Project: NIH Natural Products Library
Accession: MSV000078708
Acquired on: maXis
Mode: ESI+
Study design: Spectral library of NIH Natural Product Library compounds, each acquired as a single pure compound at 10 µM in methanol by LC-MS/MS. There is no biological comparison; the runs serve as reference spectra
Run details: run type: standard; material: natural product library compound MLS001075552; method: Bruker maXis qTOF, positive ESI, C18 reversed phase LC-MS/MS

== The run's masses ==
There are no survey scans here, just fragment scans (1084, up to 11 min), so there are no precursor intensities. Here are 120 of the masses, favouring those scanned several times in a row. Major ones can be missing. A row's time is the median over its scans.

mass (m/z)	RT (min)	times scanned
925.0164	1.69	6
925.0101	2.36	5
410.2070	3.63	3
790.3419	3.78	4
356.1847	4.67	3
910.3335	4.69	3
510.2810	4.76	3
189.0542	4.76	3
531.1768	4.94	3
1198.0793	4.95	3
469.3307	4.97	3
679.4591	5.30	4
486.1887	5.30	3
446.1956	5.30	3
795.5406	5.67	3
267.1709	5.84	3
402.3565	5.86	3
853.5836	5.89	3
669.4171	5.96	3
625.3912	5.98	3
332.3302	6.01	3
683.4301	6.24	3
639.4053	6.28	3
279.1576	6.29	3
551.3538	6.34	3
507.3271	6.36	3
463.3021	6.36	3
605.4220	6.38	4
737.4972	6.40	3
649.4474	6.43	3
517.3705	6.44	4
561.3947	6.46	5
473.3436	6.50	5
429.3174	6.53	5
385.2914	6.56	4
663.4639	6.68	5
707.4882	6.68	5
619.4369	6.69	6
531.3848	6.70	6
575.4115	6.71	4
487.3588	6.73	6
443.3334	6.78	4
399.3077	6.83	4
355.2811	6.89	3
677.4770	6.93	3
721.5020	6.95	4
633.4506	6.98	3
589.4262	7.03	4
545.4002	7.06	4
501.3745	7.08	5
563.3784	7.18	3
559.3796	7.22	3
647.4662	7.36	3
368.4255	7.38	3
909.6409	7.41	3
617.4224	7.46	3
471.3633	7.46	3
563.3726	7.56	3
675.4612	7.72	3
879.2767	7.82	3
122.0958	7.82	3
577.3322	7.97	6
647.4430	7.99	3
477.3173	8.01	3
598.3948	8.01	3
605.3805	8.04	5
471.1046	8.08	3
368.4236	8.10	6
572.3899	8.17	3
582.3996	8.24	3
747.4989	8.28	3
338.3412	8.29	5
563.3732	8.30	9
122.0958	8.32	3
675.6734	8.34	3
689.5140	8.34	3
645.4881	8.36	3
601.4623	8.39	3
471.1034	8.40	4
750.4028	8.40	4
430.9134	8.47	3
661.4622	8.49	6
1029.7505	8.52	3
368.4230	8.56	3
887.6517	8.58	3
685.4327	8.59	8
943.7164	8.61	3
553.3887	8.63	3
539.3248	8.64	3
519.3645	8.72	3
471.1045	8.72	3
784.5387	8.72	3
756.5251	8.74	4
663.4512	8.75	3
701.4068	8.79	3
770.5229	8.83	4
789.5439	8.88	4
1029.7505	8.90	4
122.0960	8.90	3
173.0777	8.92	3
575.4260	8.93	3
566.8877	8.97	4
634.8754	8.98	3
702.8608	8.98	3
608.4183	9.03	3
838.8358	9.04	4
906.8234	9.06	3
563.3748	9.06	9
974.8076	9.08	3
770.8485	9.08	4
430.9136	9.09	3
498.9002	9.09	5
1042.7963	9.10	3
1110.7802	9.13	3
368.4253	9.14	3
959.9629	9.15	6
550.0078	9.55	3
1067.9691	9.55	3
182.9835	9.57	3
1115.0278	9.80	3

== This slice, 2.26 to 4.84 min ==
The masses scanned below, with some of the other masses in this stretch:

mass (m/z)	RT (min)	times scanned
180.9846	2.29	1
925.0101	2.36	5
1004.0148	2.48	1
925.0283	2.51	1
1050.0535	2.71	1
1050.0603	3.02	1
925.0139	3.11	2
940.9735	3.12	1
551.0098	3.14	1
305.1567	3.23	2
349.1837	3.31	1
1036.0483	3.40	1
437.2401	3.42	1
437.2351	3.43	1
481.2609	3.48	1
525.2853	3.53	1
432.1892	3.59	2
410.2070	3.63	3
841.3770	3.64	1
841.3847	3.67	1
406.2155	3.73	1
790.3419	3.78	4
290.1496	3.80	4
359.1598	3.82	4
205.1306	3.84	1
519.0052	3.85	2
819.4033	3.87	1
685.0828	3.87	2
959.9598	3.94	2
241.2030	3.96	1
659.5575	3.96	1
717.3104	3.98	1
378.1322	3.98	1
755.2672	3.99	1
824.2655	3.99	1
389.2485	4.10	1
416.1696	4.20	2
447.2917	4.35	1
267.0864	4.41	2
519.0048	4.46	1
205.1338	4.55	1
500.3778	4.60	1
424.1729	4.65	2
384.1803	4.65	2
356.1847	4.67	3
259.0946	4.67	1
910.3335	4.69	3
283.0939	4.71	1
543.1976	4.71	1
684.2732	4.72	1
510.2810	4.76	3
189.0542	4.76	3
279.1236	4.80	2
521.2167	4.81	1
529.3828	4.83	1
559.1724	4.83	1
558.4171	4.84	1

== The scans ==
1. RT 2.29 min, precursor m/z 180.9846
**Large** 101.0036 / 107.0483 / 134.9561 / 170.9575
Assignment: Ion formula probably C2H5N4O2S2+. (p = 0.37)

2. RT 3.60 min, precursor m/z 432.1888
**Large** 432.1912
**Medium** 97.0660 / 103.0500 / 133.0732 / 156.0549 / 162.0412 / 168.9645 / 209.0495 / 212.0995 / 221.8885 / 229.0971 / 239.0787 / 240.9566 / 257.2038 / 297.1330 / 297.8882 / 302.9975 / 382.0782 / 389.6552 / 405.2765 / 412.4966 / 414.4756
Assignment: [M+Na]+ of C23H27N3O4; probably COc1ccc(CNC(=O)CCC(=O)N2CC3CC(C2)c2cccc(=O)n2C3)cc1 or a near isomer. Another ion of the same compound would help confirm this. (p = 0.76).
Peak formulas, by exact mass:
- 97.0660: C6H9O+
- 103.0500: C3H7N2O2+
- 133.0732: C6H10N2Na+
- 212.0995: C7H15N3NaO3+
- 239.0787: C12H12N2NaO2+
- 257.2038: C17H25N2+
- 432.1912: C23H27N3NaO4+ precursor

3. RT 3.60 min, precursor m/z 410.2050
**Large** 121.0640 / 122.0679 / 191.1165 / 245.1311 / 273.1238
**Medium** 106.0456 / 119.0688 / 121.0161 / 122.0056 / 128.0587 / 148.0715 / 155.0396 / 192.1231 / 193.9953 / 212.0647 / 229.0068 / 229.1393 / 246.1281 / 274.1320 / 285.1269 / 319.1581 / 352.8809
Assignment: Elutes with scan 2, and the two masses fit one molecule, C23H27N3O4, as [M+Na]+ there and [M+H]+ here. [M+H]+ of C23H27N3O4; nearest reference COc1ccc(CNC(=O)CCC(=O)N2CC3CC(C2)c2cccc(=O)n2C3)cc1, or a close isomer. The spectrum does not separate it from COc1ccccc1CNC(=O)CCC(=O)N1CC2CC(C1)c1cccc(=O)n1C2.
Peak formulas, by exact mass:
- 148.0715: C4H10N3O3+
- 191.1165: C11H15N2O+
- 192.1231: C8H18NO4+
- 246.1281: C18H16N+
- 273.1238: C15H17N2O3+

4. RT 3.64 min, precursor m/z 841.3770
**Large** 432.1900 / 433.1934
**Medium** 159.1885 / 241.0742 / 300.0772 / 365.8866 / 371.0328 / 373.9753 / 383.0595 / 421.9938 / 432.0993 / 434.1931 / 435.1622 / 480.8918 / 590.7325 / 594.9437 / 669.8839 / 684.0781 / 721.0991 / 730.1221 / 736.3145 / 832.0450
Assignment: [2M+Na]+ of C23H27N3O4; a weak lead is COc1ccccc1CNC(=O)CCC(=O)N1CC2CC(C1)c1cccc(=O)n1C2 or something close to it. Another ion of the same compound would help confirm this. (p = 0.66)

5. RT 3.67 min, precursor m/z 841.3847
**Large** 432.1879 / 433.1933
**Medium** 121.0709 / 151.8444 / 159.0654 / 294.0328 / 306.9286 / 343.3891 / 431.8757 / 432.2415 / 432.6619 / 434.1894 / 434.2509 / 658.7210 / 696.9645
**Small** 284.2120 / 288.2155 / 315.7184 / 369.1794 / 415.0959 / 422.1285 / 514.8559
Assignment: [2M+Na]+ of C23H27N3O4; best candidate, uncertain: COc1ccccc1CNC(=O)CCC(=O)N1CC2CC(C1)c1cccc(=O)n1C2. Another ion of the same compound would help confirm this. (p = 0.63)

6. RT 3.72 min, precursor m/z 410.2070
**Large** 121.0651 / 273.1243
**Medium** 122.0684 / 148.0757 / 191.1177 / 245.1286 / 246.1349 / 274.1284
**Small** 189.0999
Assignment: Comes out with scan 2, and the two masses fit one molecule, C23H27N3O4, as [M+Na]+ there and [M+H]+ here. From this scan alone: [M+H]+ of C23H27N3O4; best candidate, uncertain: COc1ccccc1CNC(=O)CCC(=O)N1CC2CC(C1)c1cccc(=O)n1C2. (p = 0.66).
Candidates for C23H27N3O4 [M+H]+, with the chance of each:
- COc1ccccc1CNC(=O)CCC(=O)N1CC2CC(C1)c1cccc(=O)n1C2, p=0.66
- not listed, p=0.34
Peak formulas, by exact mass:
- 121.0651: C8H9O+
- 148.0757: C9H10NO+
- 191.1177: C11H15N2O+
- 245.1286: C14H17N2O2+
- 273.1243: C15H17N2O3+

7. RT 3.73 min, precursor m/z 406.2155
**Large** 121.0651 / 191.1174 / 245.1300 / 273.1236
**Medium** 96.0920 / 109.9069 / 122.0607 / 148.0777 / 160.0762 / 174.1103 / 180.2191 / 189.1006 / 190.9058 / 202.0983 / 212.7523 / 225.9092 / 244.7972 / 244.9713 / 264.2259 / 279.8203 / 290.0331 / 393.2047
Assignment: Formula candidates: C21H32N3O3S+ 0.12.

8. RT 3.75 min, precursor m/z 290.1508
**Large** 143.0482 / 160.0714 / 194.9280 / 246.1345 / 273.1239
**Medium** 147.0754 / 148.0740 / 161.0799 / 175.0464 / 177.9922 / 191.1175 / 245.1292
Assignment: Precursor loses NH3 to 273.1239, CH3NO to 245.1292. Formula candidates: C15H20N3O3+ 0.86. Top candidate: [M+H]+ of C15H19N3O3. Assuming C15H20N3O3+: assigned ions: 273.1239 C15H17N2O3+, 245.1292 C14H17N2O2+, 191.1175 C11H15N2O+, 160.0714 C5H10N3O3+, 147.0754 C5H11N2O3+.

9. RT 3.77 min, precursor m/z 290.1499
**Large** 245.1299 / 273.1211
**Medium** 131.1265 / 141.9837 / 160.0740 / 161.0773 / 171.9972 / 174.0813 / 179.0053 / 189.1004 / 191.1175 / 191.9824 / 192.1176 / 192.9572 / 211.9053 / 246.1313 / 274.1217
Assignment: Precursor loses CH3NO to 245.1299. Formula candidates: C15H20N3O3+ 0.81. Top candidate: [M+H]+ of C15H19N3O3. Assuming C15H20N3O3+: fragments: 273.1211 C15H17N2O3+, 245.1299 C14H17N2O2+, 191.1175 C11H15N2O+, 160.0740 C5H10N3O3+.

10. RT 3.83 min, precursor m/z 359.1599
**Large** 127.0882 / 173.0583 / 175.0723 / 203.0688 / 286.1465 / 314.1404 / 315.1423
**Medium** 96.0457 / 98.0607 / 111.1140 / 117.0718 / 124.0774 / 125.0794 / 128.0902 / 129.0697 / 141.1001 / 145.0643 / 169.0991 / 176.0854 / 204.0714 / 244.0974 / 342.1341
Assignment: [M+H]+ of C19H22N2O5. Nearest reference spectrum 1-(2-((4-ethyl-2-oxo-2H-chromen-7-yl)oxy)acetyl)piperidine-4-carboxamide, CCc1cc(=O)oc2cc(OCC(=O)N3CCC(C(N)=O)CC3)ccc12; the fit is partial, so an isomer is as likely.
Peak formulas, by exact mass:
- 98.0607: C5H8NO+
- 117.0718: C9H9+
- 124.0774: C7H10NO+
- 127.0882: C6H11N2O+
- 145.0643: C10H9O+
- 173.0583: C11H9O2+
- 175.0723: C6H11N2O4+
- 244.0974: C14H14NO3+
- 286.1465: C17H20NO3+
- 314.1404: C18H20NO4+
- 342.1341: C19H20NO5+

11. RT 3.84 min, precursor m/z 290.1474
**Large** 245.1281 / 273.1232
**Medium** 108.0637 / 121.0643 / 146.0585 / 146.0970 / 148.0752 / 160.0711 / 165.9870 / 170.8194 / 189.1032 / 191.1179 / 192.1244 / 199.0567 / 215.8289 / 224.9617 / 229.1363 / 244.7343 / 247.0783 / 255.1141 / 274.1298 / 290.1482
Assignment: Precursor loses NH3 to 273.1232, CH3NO to 245.1281. Formula candidates: C15H20N3O3+ 0.70. Top candidate: [M+H]+ of C15H19N3O3. Assuming C15H20N3O3+: peaks explained: 273.1232 C15H17N2O3+, 255.1141 C15H15N2O2+, 245.1281 C14H17N2O2+, 229.1363 C14H17N2O+, 191.1179 C11H15N2O+, 189.1032 C11H13N2O+, 160.0711 C5H10N3O3+, 148.0752 C9H10NO+, 146.0970 C10H12N+, 146.0585 C9H8NO+, 121.0643 C8H9O+.

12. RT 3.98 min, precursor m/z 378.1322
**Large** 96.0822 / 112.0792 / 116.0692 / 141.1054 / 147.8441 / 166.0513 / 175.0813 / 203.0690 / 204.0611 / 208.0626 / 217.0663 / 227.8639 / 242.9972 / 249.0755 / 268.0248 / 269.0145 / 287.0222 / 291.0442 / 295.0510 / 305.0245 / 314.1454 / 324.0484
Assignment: Ion formula probably C20H21NNaO5+. Another ion of the same compound would help confirm this. Much of the strong signal is not assigned to this ion.

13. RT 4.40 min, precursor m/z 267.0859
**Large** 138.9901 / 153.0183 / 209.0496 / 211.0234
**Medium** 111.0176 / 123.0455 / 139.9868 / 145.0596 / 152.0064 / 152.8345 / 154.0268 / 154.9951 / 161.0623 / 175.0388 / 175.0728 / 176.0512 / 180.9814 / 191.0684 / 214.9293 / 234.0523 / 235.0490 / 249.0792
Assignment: Ion formula probably C13H15O6+. Much of the strong signal is not assigned to this ion.

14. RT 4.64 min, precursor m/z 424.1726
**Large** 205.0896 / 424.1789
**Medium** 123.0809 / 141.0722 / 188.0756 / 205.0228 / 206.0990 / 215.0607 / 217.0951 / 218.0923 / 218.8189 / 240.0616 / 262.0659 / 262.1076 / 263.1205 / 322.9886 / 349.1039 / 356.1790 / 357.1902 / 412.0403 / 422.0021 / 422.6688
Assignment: Ion formula probably C22H27NNaO6+. Another ion of the same compound would help confirm this. (p = 0.75).
Peak formulas, by exact mass:
- 123.0809: C8H11O+
- 206.0990: C15H12N+
- 349.1039: C19H18NaO5+
- 424.1789: C22H27NNaO6+ precursor

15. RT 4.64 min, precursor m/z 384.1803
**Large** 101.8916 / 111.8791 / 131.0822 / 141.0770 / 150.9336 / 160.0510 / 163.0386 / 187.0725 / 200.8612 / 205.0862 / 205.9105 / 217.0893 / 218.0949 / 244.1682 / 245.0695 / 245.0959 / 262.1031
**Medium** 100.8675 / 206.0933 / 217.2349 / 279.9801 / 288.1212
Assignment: Ion formula probably C22H26NO5+. Much of the strong signal is not assigned to this ion.

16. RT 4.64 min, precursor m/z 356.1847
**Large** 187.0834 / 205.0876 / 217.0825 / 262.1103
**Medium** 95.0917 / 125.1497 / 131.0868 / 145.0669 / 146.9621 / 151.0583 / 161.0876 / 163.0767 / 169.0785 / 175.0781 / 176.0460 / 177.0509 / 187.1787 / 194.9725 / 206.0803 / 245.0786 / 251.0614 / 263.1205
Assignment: Ion formula probably C21H26NO4+. (p = 0.81).
Peak formulas, by exact mass:
- 131.0868: C10H11+
- 145.0669: C10H9O+
- 163.0767: C10H11O2+
- 205.0876: C12H13O3+
- 206.0803: C11H12NO3+
- 245.0786: C14H13O4+
- 262.1103: C14H16NO4+

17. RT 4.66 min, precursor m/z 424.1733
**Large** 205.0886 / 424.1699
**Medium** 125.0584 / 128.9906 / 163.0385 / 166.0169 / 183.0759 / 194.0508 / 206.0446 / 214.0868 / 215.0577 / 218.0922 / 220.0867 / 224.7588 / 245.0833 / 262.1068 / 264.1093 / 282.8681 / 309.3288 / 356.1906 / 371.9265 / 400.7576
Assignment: Ion formula probably C22H27NNaO6+. Another ion of the same compound would help confirm this. (p = 0.75).
Peak formulas, by exact mass:
- 245.0833: C14H13O4+
- 356.1906: C21H26NO4+
- 424.1699: C22H27NNaO6+ precursor

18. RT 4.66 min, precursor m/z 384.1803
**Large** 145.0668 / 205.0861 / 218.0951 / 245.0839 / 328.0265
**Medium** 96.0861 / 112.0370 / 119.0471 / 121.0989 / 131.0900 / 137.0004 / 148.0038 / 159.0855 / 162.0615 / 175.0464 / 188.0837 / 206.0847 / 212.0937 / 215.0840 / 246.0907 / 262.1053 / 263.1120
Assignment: Ion formula probably C22H26NO5+.

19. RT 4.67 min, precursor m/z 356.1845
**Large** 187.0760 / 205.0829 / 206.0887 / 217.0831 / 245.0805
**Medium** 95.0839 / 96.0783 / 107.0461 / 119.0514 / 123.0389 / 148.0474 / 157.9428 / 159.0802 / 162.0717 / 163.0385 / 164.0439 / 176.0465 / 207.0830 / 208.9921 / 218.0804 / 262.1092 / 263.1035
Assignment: Ion formula probably C21H26NO4+. Much of the strong signal is not assigned to this ion.

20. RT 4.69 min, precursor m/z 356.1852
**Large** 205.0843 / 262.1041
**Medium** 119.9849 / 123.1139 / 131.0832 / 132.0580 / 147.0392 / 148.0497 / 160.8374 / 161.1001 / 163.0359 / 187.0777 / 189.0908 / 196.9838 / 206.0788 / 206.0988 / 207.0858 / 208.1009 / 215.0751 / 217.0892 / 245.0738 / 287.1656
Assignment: Ion formula probably C21H26NO4+. This scan alone may not settle the call. Much of the strong signal is not assigned to this ion.

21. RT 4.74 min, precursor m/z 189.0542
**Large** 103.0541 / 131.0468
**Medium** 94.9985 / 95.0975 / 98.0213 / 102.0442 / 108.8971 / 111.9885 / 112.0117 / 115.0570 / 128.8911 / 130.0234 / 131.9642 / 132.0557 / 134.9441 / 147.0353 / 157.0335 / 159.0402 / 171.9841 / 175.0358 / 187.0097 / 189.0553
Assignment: Ion formula probably C11H9O3+. Much of the strong signal is not assigned to this ion.

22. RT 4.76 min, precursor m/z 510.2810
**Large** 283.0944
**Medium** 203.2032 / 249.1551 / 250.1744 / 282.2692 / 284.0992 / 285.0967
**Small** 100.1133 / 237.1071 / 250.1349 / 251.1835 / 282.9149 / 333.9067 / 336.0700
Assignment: Formula candidates: C23H45NO9P+ 0.16.

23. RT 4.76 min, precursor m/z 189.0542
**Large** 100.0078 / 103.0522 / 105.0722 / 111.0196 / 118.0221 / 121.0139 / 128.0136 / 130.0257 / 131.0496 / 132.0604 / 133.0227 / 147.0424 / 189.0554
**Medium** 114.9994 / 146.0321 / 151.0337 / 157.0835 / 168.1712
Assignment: Ion formula probably C11H9O3+. This scan alone may not settle the call. Much of the strong signal is not assigned to this ion.

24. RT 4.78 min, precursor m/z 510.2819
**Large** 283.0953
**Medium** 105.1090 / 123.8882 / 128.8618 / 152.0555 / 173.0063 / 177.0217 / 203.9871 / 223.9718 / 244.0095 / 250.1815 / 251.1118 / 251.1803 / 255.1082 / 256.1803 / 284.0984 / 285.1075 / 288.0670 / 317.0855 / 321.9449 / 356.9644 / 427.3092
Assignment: Formula candidates: C23H45NO9P+ 0.23.

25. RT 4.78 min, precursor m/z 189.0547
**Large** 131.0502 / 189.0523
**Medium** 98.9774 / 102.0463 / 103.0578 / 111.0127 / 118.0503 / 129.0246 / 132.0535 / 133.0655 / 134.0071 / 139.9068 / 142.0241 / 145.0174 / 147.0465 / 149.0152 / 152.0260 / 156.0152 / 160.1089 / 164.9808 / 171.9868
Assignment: Ion formula probably C11H9O3+. Possibly formed in the source. (p = 0.64).
Peak formulas, by exact mass:
- 131.0502: C9H7O+
- 133.0655: C9H9O+

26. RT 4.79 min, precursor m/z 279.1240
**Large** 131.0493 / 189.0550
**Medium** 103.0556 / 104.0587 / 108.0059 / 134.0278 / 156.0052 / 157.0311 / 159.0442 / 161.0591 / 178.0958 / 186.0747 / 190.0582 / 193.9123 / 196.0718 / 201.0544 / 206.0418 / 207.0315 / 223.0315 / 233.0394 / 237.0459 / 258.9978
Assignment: Likely formula C15H18O5 ([M+H]+, ion C15H19O5+). (p = 0.84). Likely class: Coumarins and derivatives.
Candidates for C15H18O5 [M+H]+, with the chance of each:
- Meranzin, COc1ccc2ccc(=O)oc2c1CC(O)C(C)(C)O, p=0.31
- 8-(2,3-dihydroxypentyl)-7-methoxychromen-2-one, CCC(O)C(O)Cc1c(OC)ccc2ccc(=O)oc12, p=0.10
- not listed, p=0.59
Peak formulas, by exact mass:
- 103.0556: C8H7+
- 131.0493: C9H7O+
- 159.0442: C10H7O2+
- 161.0591: C10H9O2+
- 189.0550: C11H9O3+
- 201.0544: C12H9O3+
- 207.0315: C10H7O5+

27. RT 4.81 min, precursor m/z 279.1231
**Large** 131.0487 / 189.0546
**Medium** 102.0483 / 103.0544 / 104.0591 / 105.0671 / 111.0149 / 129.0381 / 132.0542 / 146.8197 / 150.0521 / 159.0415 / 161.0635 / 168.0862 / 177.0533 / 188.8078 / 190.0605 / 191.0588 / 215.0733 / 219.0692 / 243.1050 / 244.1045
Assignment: [M+H]+ of C15H18O5; a weak lead is Meranzin, COc1ccc2ccc(=O)oc2c1CC(O)C(C)(C)O or something close to it. (p = 0.67). Likely class: Coumarins and derivatives.
Candidates for C15H18O5 [M+H]+, with the chance of each:
- Meranzin, COc1ccc2ccc(=O)oc2c1CC(O)C(C)(C)O, p=0.43
- 8-(2,3-dihydroxypentyl)-7-methoxychromen-2-one, CCC(O)C(O)Cc1c(OC)ccc2ccc(=O)oc12, p=0.12
- not listed, p=0.45
Peak formulas, by exact mass:
- 103.0544: C8H7+
- 131.0487: C9H7O+
- 177.0533: C10H9O3+
- 189.0546: C11H9O3+
- 215.0733: C13H11O3+
- 243.1050: C15H15O3+

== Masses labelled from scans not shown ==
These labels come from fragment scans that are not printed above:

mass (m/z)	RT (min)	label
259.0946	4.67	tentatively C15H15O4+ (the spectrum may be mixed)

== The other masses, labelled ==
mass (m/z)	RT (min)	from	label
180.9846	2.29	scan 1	tentatively C2H5N4O2S2+
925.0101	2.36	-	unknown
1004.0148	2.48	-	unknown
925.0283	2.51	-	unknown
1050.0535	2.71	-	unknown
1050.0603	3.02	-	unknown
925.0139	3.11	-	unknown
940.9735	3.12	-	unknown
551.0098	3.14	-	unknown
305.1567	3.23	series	likely a PEG-type polymer or detergent, in a series 44.026 Da apart in neutral mass
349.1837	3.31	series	likely a PEG-type polymer or detergent, in a series 44.026 Da apart in neutral mass
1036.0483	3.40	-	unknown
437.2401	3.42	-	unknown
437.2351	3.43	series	likely a PEG-type polymer or detergent, in a series 44.026 Da apart in neutral mass
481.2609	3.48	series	likely a PEG-type polymer or detergent, in a series 44.026 Da apart in neutral mass
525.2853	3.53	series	likely a PEG-type polymer or detergent, in a series 44.026 Da apart in neutral mass
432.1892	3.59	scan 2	likely COc1ccc(CNC(=O)CCC(=O)N2CC3CC(C2)c2cccc(=O)n2C3)cc1 or an isomer, C23H27N3O4 [M+Na]+
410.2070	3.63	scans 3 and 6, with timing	probably [M+H]+ of the molecule that gives 432.1892 (C23H27N3O4)
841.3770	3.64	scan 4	tentatively COc1ccccc1CNC(=O)CCC(=O)N1CC2CC(C1)c1cccc(=O)n1C2 or an isomer, C23H27N3O4 [2M+Na]+
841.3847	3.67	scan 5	tentatively COc1ccccc1CNC(=O)CCC(=O)N1CC2CC(C1)c1cccc(=O)n1C2, C23H27N3O4 [2M+Na]+
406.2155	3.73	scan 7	unknown
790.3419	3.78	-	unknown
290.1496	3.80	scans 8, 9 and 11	unknown
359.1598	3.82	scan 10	tentatively 1-(2-((4-ethyl-2-oxo-2H-chromen-7-yl)oxy)acetyl)piperidine-4-carboxamide or an isomer, C19H22N2O5 [M+H]+
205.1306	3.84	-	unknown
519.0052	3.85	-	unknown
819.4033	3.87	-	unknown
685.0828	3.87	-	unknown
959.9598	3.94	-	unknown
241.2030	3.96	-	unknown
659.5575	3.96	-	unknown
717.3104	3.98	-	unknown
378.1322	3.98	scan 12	tentatively C20H21NNaO5+ (the spectrum may be mixed)
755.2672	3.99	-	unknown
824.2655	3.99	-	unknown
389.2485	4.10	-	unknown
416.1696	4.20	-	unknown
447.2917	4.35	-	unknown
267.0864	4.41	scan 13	tentatively C13H15O6+ (the spectrum may be mixed)
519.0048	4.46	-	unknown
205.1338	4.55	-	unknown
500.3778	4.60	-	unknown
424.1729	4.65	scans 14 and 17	tentatively C22H27NNaO6+
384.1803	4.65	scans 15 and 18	tentatively C22H26NO5+ (the spectrum may be mixed)
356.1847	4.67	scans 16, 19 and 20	tentatively C21H26NO4+
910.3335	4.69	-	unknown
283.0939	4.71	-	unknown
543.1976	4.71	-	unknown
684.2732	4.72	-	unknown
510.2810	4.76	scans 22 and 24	unknown
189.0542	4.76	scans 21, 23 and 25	tentatively C11H9O3+ (the spectrum may be mixed)
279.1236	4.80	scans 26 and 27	tentatively Meranzin or an isomer, C15H18O5 [M+H]+
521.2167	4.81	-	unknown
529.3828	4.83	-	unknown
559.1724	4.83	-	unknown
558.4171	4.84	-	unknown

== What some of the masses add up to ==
- At 3.59 min, 2 masses probably come from one molecule, likely COc1ccc(CNC(=O)CCC(=O)N2CC3CC(C2)c2cccc(=O)n2C3)cc1 or an isomer (C23H27N3O4): 432.1892 [M+Na]+ and 410.2070 [M+H]+.